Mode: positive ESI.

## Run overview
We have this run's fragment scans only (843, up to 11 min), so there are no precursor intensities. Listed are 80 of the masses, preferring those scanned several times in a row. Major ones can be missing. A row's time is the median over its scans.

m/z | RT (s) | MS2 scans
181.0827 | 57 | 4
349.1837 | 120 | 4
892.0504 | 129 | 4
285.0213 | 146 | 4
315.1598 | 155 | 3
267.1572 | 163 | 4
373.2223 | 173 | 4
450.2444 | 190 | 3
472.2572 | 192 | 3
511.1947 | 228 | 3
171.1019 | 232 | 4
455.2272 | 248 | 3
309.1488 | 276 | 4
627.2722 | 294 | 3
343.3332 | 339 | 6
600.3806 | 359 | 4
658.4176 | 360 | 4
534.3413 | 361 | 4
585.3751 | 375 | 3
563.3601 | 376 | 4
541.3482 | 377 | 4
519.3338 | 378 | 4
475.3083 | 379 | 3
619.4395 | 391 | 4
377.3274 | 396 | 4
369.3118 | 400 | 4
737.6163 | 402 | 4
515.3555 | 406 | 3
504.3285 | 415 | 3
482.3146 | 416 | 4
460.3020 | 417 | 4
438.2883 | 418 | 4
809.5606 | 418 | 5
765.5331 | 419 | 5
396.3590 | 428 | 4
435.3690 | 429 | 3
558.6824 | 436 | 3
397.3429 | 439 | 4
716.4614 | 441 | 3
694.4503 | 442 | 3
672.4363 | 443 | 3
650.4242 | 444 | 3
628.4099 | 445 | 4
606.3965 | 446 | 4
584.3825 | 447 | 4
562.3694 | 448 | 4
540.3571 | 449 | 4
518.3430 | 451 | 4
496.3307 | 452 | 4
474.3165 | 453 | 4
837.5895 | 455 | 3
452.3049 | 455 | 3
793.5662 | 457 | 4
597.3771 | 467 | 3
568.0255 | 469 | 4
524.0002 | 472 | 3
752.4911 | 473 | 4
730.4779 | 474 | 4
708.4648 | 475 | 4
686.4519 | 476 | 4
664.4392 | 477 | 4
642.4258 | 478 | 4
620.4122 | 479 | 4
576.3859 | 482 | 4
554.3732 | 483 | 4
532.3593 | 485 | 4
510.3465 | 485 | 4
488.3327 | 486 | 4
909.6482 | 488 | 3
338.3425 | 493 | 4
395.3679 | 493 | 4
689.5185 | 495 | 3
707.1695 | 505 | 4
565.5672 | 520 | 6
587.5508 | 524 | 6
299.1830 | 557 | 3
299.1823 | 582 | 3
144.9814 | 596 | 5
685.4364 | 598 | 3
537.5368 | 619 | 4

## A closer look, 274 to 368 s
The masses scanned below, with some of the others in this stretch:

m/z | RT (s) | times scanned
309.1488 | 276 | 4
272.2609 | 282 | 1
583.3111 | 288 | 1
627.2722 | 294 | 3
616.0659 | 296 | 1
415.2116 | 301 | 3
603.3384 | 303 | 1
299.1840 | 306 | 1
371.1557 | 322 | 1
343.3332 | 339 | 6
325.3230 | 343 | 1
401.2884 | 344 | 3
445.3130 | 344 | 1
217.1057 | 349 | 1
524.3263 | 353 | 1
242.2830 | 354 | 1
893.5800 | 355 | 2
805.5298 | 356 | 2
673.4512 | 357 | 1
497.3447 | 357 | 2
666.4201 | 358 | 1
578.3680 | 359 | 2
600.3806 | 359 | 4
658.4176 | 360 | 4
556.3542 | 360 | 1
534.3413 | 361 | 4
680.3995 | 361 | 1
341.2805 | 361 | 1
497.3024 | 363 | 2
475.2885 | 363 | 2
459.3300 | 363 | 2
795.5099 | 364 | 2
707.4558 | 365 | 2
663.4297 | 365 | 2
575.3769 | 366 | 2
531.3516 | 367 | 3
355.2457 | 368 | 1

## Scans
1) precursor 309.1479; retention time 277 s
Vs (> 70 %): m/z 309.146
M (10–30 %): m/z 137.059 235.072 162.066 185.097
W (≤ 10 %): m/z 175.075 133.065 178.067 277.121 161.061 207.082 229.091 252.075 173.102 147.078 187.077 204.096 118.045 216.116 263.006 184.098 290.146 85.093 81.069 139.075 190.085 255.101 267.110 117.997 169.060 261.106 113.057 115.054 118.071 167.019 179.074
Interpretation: Mass differences fit CH4O to 277.121. Ion formula C20H21O3+; adduct and structure open. This scan alone may not settle the call.

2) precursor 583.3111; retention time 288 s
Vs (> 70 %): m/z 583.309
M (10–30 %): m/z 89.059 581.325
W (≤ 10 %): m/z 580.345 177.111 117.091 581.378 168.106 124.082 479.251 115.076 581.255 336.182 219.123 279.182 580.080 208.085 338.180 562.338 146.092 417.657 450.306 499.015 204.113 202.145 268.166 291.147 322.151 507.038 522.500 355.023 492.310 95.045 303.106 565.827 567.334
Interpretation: Ion formula probably C28H48NaO11+. This ion alone may not settle the call.

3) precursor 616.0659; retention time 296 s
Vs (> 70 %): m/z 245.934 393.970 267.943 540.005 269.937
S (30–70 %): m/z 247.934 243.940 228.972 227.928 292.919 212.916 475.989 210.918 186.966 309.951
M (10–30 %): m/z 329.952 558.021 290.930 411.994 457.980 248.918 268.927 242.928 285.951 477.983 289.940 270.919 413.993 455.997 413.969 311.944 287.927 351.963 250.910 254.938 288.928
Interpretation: Likely inorganic or metal-containing ion.

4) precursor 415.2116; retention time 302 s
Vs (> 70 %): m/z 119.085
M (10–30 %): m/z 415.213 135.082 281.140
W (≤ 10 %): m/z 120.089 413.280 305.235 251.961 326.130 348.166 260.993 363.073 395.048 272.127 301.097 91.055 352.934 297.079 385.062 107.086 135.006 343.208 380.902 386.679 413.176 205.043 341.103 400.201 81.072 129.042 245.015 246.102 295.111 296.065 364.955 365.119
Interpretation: C24H31O6+; most likely C24H30O6 as [M+H]+. No structure assigned.

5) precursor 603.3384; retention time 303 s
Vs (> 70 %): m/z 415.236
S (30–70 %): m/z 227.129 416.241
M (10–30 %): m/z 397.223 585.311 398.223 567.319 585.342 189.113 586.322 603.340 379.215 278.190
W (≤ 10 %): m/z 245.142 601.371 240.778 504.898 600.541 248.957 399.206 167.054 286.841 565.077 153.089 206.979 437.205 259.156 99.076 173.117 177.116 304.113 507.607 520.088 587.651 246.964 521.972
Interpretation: Ion formula probably C30H51O12+. This ion alone may not settle the call.

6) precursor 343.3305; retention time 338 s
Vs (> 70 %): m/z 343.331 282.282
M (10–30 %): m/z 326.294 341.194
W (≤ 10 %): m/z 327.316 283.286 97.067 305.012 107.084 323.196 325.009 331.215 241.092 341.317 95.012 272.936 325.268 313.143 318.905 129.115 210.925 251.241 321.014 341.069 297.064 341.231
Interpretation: Ion formula C20H43N2O2+; adduct and structure open. This scan alone may not settle the call.

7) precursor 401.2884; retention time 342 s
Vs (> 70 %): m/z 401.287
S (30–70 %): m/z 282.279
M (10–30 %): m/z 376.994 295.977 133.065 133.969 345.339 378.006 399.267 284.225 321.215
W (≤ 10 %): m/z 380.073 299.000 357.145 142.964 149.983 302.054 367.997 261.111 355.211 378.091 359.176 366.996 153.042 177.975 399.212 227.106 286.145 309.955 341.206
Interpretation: Ion formula probably C20H42NaO6+. This ion alone may not settle the call.

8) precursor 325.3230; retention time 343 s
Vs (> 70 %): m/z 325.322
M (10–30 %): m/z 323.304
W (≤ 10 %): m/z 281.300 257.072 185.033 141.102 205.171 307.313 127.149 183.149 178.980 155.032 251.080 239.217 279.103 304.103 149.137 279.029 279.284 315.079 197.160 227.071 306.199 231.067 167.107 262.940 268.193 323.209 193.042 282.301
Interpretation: Mass differences fit H2O to 307.313. Ion formula probably C20H41N2O+. This scan alone may not settle the call.

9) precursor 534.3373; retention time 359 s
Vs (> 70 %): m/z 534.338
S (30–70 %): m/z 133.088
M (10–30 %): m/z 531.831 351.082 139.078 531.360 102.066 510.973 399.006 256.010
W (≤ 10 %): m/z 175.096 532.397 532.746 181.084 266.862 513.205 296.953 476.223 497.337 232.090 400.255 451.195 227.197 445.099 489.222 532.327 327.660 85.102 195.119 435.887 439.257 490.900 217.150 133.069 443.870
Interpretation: Small ions: 102.066 C3H8N3O+, 85.102 C6H13+. No formula scored well. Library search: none.

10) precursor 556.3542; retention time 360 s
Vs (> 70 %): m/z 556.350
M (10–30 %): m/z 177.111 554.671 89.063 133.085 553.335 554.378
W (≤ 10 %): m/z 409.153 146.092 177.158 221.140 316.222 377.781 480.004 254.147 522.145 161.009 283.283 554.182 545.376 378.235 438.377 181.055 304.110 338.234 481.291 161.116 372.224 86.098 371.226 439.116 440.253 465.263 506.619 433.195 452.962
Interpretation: Small ions: 146.092 C5H12N3O2+. No formula scored well. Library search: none.

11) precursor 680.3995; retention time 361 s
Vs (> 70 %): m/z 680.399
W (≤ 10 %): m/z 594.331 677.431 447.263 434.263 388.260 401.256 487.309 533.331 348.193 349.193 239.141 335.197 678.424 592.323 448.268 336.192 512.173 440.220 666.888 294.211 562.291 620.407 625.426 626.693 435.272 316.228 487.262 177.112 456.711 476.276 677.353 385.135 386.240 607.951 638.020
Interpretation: Ion formula probably C35H55N5NaO7+.

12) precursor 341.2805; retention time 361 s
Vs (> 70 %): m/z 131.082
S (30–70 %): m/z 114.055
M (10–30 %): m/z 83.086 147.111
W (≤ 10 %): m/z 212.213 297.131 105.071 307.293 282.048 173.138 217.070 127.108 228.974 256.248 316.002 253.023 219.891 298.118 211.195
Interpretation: Fragment formulas: 131.082 C5H11N2O2+, 114.055 C5H8NO2+. Ion formula probably C19H37N2O3+.
Candidates for C19H36N2O3 [M+H]+, with the chance of each:
- CCCCCCCCCCCCCC(=O)NC(C)C(=O)NCC=O, p=0.05
- N-[(2R)-5-amino-1,5-dioxopentan-2-yl]tetradecanamide, CCCCCCCCCCCCCC(=O)NC(C=O)CCC(N)=O, p=0.04
- 4-(tetradecanoylamino)pyrrolidine-2-carboxylic acid, CCCCCCCCCCCCCC(=O)NC1CNC(C(=O)O)C1, p=0.04
- none of these, p=0.87

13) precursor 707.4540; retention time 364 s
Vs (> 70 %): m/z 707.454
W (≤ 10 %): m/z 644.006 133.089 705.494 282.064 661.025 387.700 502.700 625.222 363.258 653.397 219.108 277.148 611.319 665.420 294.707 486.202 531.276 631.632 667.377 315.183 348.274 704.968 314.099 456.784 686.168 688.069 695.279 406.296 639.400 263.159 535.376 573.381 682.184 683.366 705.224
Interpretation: Ion formula probably C34H68NaO13+. This scan alone may not settle the call.

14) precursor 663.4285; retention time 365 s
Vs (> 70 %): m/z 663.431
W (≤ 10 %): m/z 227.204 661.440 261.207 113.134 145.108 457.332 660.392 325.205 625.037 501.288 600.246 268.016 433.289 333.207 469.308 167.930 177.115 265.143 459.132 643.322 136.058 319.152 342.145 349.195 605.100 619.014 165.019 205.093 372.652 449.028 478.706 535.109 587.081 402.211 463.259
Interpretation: Ion formula probably C32H64NaO12+. This ion alone may not settle the call.

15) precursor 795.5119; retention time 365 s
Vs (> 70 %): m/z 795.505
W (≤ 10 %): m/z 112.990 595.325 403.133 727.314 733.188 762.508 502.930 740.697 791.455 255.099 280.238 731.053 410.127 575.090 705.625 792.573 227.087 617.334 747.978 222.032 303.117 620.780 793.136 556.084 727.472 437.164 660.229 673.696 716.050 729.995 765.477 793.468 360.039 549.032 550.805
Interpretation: Ion formula probably C38H76NaO15+. This ion alone may not settle the call.

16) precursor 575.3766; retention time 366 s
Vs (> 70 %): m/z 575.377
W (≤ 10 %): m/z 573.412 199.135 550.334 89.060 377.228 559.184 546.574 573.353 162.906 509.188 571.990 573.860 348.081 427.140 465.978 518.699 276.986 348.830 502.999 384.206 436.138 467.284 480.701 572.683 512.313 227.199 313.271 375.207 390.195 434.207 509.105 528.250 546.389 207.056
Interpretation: Ion formula probably C28H56NaO10+. This scan alone may not settle the call.

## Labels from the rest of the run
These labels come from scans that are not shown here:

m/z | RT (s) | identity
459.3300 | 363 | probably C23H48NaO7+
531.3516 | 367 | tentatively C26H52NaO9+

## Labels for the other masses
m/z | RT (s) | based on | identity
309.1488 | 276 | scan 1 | probably C20H21O3+
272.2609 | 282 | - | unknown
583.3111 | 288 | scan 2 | tentatively C28H48NaO11+
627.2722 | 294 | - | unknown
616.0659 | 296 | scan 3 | probably an inorganic or metal-containing ion
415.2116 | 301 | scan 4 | probably C24H30O6 [M+H]+
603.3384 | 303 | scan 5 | tentatively C30H51O12+
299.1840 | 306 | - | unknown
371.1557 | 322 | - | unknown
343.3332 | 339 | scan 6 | probably C20H43N2O2+
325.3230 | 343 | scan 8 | tentatively C20H41N2O+
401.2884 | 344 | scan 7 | tentatively C20H42NaO6+
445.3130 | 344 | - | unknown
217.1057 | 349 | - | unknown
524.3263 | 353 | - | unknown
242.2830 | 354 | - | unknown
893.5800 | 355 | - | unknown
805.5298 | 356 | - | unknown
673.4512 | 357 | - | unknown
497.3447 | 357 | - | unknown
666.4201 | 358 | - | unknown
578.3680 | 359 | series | likely a PEG-type polymer or detergent, one of a series 44.026 Da apart in neutral mass
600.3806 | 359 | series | likely a PEG-type polymer or detergent, one of a series 44.026 Da apart in neutral mass
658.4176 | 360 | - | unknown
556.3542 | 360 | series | likely a PEG-type polymer or detergent, one of a series 44.026 Da apart in neutral mass
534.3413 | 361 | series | likely a PEG-type polymer or detergent, one of a series 44.026 Da apart in neutral mass
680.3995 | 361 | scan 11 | tentatively C35H55N5NaO7+
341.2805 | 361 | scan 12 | tentatively C19H37N2O3+
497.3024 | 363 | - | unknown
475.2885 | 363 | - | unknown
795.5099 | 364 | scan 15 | tentatively C38H76NaO15+
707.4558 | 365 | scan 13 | tentatively C34H68NaO13+
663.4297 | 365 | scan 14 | tentatively C32H64NaO12+
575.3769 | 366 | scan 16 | tentatively C28H56NaO10+
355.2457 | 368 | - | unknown